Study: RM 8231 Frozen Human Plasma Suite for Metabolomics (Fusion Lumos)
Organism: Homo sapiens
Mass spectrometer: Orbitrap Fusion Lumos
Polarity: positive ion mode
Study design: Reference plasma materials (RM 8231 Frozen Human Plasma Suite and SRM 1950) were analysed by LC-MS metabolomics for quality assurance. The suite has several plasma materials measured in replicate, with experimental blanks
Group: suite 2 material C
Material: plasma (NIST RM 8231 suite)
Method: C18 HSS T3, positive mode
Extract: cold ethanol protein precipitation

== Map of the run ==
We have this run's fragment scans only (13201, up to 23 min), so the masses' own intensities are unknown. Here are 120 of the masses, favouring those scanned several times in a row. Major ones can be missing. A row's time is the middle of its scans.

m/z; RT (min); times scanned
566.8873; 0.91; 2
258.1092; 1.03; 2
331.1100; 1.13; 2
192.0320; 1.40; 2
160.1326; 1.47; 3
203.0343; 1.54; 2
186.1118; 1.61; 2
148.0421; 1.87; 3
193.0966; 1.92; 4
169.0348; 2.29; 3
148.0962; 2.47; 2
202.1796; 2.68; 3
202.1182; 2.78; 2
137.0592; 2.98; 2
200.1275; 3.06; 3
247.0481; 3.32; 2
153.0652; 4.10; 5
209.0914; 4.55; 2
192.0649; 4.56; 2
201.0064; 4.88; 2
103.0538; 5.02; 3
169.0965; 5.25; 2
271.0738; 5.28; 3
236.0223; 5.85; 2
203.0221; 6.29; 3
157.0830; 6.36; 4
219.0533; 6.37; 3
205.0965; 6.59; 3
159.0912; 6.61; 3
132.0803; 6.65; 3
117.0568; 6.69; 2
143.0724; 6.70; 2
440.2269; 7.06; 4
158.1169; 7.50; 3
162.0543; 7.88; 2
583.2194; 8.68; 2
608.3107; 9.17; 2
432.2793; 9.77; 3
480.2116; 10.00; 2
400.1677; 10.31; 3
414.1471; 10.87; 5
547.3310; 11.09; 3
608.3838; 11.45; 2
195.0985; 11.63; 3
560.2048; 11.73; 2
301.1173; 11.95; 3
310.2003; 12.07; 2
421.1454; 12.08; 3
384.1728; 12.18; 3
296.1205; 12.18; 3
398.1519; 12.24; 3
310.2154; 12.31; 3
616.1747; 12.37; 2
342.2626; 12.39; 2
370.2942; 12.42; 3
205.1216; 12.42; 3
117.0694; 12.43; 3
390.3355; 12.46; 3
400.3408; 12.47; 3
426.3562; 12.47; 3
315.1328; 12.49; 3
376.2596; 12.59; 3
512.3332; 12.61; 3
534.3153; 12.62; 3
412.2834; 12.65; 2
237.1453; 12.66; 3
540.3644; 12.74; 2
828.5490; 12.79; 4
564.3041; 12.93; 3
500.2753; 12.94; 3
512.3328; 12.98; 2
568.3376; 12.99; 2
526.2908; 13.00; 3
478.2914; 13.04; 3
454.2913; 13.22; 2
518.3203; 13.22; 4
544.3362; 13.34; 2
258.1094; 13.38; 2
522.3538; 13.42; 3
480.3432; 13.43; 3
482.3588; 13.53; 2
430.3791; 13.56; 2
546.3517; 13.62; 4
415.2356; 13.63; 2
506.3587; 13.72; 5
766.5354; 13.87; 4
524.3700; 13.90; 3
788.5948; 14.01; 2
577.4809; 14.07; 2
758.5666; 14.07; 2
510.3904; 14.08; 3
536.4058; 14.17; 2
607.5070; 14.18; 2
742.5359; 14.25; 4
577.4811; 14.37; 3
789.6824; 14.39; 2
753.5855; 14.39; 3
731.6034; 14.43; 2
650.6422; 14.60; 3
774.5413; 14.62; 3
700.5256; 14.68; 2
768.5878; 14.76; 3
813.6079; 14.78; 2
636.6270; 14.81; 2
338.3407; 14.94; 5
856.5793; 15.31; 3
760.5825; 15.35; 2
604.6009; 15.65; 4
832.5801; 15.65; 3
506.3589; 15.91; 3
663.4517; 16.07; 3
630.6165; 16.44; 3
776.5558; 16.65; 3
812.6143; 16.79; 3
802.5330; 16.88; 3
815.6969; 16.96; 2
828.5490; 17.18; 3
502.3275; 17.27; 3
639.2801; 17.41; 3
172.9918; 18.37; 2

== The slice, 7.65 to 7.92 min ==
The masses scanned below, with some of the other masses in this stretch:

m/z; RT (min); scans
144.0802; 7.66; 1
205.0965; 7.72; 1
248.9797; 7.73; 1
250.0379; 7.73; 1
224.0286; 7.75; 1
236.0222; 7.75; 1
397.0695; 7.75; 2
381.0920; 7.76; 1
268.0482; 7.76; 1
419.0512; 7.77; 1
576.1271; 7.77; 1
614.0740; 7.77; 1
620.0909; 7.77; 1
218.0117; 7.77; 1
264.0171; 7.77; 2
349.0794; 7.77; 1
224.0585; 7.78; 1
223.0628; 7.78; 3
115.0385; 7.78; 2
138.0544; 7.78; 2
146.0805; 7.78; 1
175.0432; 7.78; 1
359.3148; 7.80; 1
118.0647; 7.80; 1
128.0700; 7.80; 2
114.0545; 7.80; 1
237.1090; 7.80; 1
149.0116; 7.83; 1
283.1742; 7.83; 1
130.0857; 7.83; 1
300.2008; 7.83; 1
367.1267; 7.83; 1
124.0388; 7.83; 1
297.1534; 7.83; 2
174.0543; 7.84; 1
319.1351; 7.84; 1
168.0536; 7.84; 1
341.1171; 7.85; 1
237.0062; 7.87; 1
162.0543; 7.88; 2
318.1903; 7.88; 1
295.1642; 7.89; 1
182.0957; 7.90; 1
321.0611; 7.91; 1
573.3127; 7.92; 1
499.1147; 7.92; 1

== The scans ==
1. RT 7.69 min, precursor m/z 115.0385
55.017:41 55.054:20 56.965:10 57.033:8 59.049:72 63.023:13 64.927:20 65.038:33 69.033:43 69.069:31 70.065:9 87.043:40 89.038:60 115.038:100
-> Mass differences fit CO to 87.043, CH2O2 to 69.033, C2H4O2 to 55.017. Small ions: 87.043 C4H7O2+, 69.033 C4H5O+, 65.038 C5H5+, 63.023 C5H3+, 59.049 C3H7O+, 57.033 C3H5O+, 55.054 C4H7+, 55.017 C3H3O+.

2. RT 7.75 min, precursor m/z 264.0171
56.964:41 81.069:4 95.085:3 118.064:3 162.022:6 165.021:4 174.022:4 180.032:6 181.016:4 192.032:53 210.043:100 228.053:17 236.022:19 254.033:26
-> Likely calcium adduct ion: CaC10H10NO5+.

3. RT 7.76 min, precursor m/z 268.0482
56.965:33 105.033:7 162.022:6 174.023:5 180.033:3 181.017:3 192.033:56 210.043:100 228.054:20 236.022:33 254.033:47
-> Likely calcium adduct ion: CaC10H14NO5+.

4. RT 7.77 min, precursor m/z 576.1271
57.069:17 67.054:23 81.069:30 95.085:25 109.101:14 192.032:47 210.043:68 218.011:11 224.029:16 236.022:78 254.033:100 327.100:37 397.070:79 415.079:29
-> Small ions: 109.101 C8H13+, 95.085 C7H11+, 81.069 C6H9+, 67.054 C5H7+, 57.069 C4H9+.

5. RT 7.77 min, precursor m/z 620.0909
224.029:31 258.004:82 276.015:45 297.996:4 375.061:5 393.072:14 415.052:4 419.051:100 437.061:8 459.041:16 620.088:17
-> Formula candidates: C29H24ClNNaO11+, score 0.23.

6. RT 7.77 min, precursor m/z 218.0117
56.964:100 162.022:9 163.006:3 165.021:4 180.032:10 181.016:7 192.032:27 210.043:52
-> Likely calcium adduct ion: CaC9H8NO3+.

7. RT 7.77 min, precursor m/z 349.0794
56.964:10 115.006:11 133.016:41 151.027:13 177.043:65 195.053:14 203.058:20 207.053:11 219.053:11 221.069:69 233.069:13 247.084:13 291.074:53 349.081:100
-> Likely calcium adduct ion: CaC12H21O9+.

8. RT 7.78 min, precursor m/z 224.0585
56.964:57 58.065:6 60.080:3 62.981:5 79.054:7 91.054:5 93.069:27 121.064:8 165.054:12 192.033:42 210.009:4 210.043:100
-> Mass differences fit CH4O to 192.033. Small ions: 121.064 C8H9O+, 93.069 C7H9+, 91.054 C7H7+, 79.054 C6H7+, 58.065 C3H8N+.

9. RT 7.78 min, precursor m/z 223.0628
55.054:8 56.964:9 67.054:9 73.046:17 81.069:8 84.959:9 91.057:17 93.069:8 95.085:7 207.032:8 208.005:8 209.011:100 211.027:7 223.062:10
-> Small ions: 95.085 C7H11+, 93.069 C7H9+, 81.069 C6H9+, 67.054 C5H7+, 55.054 C4H7+.

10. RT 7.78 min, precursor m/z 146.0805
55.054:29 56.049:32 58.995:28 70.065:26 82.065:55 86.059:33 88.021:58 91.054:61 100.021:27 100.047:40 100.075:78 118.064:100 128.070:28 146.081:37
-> Ion formula probably C6H12NO3+.
Fragment ions:
m/z 55.054 C4H7+
m/z 56.049 C3H6N+
m/z 70.065 C4H8N+
m/z 82.065 C5H8N+
m/z 86.059 C4H8NO+
m/z 100.075 C5H10NO+
m/z 128.070 C6H10NO2+
m/z 146.081 precursor

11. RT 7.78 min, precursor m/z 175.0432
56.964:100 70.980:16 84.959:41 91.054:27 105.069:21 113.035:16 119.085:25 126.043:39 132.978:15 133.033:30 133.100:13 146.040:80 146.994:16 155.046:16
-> Mass differences fit C2H2O to 133.033.

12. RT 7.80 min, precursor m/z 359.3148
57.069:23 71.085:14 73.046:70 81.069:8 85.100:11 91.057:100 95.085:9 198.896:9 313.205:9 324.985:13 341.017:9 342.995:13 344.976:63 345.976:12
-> Ion formula C21H43O4+; adduct and structure open. Much of the strong signal is not assigned to this ion.

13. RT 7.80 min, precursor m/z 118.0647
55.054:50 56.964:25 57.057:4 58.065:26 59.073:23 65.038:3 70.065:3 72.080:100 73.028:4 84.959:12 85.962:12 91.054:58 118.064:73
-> Ion formula probably C8H8N+.

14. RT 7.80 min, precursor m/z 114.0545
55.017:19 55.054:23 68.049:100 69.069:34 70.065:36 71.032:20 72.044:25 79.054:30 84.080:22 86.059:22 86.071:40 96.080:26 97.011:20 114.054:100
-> Ion C5H8NO2+, likely [M+H]+ of C5H7NO2; structure open.
Fragment ions:
m/z 55.017 C3H3O+
m/z 55.054 C4H7+
m/z 68.049 C4H6N+
m/z 70.065 C4H8N+
m/z 72.044 C3H6NO+
m/z 86.059 C4H8NO+
m/z 114.054 precursor

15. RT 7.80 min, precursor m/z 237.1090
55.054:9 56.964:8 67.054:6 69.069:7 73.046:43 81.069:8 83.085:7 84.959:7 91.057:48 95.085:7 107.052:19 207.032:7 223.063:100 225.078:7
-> Reads as siloxane background ion.

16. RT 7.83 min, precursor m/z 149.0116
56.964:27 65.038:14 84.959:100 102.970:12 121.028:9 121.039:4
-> Likely calcium adduct ion: CaC3H9O4+. A better scan would help confirm this.

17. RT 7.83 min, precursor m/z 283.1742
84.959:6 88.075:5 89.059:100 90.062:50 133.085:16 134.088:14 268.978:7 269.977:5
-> Tentatively Hexaethylene glycol, OCCOCCOCCOCCOCCOCCO (C12H26O7, [M+H]+). A better scan would help confirm this.
Fragment ions:
m/z 89.059 C4H9O2+
m/z 133.085 C6H13O3+
Candidates for C12H26O7 [M+H]+, with the chance of each:
Hexaethylene glycol, OCCOCCOCCOCCOCCOCCO, p=0.52
not listed, p=0.48

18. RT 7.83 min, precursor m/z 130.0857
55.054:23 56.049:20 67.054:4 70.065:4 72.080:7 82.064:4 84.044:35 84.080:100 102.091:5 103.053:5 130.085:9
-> Ion formula C6H12NO2+; adduct and structure open.
Fragment ions:
m/z 55.054 C4H7+
m/z 56.049 C3H6N+
m/z 70.065 C4H8N+
m/z 72.080 C4H10N+
m/z 84.044 C4H6NO+
m/z 84.080 C5H10N+
m/z 102.091 C5H12NO+
m/z 130.085 precursor

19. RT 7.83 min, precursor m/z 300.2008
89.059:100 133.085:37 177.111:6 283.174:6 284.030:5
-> Elutes with scan 17, and the two masses fit one molecule, C12H26O7, as [M+H]+ there and [M+NH4]+ here. C12H26O7, seen as [M+NH4]+; assigned to Hexaethylene glycol, OCCOCCOCCOCCOCCOCCO. Likely class: Organooxygen compounds.
Fragment ions:
m/z 89.059 C4H9O2+ (*CCOCCO)
m/z 133.085 C6H13O3+ (*CCOCCOCCO)
Candidates for C12H26O7 [M+NH4]+, with the chance of each:
Hexaethylene glycol, OCCOCCOCCOCCOCCOCCO, p=0.92
not listed, p=0.08

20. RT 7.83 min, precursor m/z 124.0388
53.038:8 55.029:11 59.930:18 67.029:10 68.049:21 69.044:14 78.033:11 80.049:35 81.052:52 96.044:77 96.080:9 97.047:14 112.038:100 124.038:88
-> Ion C6H6NO2+, likely [M+H]+ of C6H5NO2; structure open.
Fragment ions:
m/z 53.038 C4H5+
m/z 68.049 C4H6N+
m/z 78.033 C5H4N+
m/z 80.049 C5H6N+
m/z 96.044 C5H6NO+
m/z 124.038 precursor

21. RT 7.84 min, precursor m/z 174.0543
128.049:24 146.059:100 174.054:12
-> Ion C10H8NO2+, likely [M+H]+ of C10H7NO2; structure open.
Fragment ions:
m/z 128.049 C9H6N+
m/z 146.059 C9H8NO+
m/z 174.054 precursor
Candidates for C10H7NO2 [M+H]+, with the chance of each:
2-quinolinecarboxylic acid, O=C(O)c1ccc2ccccc2n1, p=0.38
not listed, p=0.62

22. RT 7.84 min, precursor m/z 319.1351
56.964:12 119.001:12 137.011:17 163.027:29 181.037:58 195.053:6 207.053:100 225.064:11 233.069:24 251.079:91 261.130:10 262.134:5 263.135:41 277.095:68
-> Ion formula C12H24NaO8+; adduct and structure open. Another ion of the same compound would help confirm this. Much of the strong signal is not assigned to this ion.

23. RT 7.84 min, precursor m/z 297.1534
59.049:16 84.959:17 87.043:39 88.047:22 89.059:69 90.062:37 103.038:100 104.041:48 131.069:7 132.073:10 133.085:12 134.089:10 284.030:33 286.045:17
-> Ion C12H25O8+, likely [M+H]+ of C12H24O8; structure open.
Fragment ions:
m/z 59.049 C3H7O+
m/z 87.043 C4H7O2+
m/z 89.059 C4H9O2+
m/z 103.038 C4H7O3+
m/z 131.069 C6H11O3+
m/z 133.085 C6H13O3+

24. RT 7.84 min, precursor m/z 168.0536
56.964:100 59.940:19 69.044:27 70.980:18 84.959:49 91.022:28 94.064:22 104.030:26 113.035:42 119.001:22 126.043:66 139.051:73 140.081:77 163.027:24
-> Mass differences fit C2H2O to 126.043. Small ions: 94.064 C6H8N+.

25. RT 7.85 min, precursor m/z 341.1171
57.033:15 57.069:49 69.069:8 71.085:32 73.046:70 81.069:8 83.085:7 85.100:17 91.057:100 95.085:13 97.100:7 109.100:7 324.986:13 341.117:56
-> Appears at about the same time as scan 23, and together they fit one molecule, C12H24O8, as [M+H]+ there and [M+2Na-H]+ here. Without that clue: Small ions: 109.100 C8H13+, 97.100 C7H13+, 95.085 C7H11+, 85.100 C6H13+, 83.085 C6H11+, 81.069 C6H9+, 71.085 C5H11+, 69.069 C5H9+, 57.069 C4H9+, 57.033 C3H5O+.

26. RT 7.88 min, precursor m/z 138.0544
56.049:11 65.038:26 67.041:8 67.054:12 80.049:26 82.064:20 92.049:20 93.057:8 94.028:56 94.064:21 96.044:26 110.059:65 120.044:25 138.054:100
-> Ion formula C7H8NO2+; adduct and structure open.
Fragment ions:
m/z 56.049 C3H6N+
m/z 65.038 C5H5+
m/z 67.054 C5H7+
m/z 80.049 C5H6N+
m/z 82.064 C5H8N+
m/z 92.049 C6H6N+
m/z 93.057 C6H7N+•
m/z 94.028 C5H4NO+
m/z 94.064 C6H8N+
m/z 96.044 C5H6NO+
m/z 110.059 C6H8NO+
m/z 120.044 C7H6NO+
m/z 138.054 precursor

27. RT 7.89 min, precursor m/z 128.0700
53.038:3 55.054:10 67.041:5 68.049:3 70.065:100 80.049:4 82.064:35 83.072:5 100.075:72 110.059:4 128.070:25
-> Ion formula C6H10NO2+; adduct and structure open.
Fragment ions:
m/z 55.054 C4H7+
m/z 70.065 C4H8N+
m/z 82.064 C5H8N+
m/z 100.075 C5H10NO+
m/z 110.059 C6H8NO+
m/z 128.070 precursor

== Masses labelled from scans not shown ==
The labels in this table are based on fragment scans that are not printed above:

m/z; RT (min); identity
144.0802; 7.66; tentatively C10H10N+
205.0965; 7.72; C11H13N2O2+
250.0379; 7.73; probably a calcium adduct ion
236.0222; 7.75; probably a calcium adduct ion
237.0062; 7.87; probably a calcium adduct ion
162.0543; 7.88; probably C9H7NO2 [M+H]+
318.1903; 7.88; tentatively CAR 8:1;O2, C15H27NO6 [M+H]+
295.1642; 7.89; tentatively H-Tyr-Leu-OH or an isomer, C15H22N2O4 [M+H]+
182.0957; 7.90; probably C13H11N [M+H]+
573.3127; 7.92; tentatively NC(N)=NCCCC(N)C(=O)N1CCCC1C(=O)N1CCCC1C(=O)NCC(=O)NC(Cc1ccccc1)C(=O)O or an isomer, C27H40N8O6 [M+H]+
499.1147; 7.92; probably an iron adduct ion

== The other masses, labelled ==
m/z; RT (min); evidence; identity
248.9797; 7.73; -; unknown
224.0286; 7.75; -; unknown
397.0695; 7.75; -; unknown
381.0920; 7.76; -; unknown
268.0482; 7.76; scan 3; probably a calcium adduct ion
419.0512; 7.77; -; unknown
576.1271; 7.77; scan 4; unknown
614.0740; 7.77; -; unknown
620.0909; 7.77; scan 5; unknown
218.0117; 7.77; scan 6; probably a calcium adduct ion
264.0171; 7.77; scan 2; probably a calcium adduct ion
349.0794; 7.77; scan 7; probably a calcium adduct ion
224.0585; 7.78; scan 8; unknown
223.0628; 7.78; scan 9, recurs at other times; unknown (perhaps background, or a peak's tail)
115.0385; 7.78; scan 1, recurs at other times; unknown (perhaps background, or a peak's tail)
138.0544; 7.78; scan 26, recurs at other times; C7H8NO2+ (perhaps background, or a peak's tail)
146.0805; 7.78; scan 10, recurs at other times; tentatively C6H12NO3+ (perhaps background, or a peak's tail)
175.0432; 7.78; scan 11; unknown
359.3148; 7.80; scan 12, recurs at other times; probably C21H43O4+ (the spectrum may be mixed) (perhaps background, or a peak's tail)
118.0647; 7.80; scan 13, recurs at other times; tentatively C8H8N+ (perhaps background, or a peak's tail)
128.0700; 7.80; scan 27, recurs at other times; C6H10NO2+ (perhaps background, or a peak's tail)
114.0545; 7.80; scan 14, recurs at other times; probably C5H7NO2 [M+H]+ (perhaps background, or a peak's tail)
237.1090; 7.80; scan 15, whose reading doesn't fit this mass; unknown
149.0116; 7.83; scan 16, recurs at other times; probably a calcium adduct ion (perhaps background, or a peak's tail)
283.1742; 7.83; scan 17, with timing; probably [M+H]+ of the molecule that gives 300.2008 (Hexaethylene glycol), usually a lab contaminant
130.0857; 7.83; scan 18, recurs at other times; C6H12NO2+ (perhaps background, or a peak's tail)
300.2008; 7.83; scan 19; Hexaethylene glycol, C12H26O7 [M+NH4]+, usually a lab contaminant
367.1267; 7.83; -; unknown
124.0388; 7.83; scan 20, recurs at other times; probably C6H5NO2 [M+H]+ (perhaps background, or a peak's tail)
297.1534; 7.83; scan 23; probably C12H24O8 [M+H]+
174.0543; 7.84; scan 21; probably C10H7NO2 [M+H]+
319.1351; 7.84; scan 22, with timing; probably [M+Na]+ of the molecule that gives 297.1534 (C12H24O8)
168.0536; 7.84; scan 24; unknown
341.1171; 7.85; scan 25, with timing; probably [M+2Na-H]+ of the molecule that gives 297.1534 (C12H24O8)
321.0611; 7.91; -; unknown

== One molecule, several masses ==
- At 7.83 min, 2 masses probably come from one molecule, Hexaethylene glycol (C12H26O7), usually a lab contaminant: 300.2008 [M+NH4]+ and 283.1742 [M+H]+.
- At 7.83 min, 3 masses probably come from one molecule, C12H24O8: 297.1534 [M+H]+, 319.1351 [M+Na]+ and 341.1171 [M+2Na-H]+.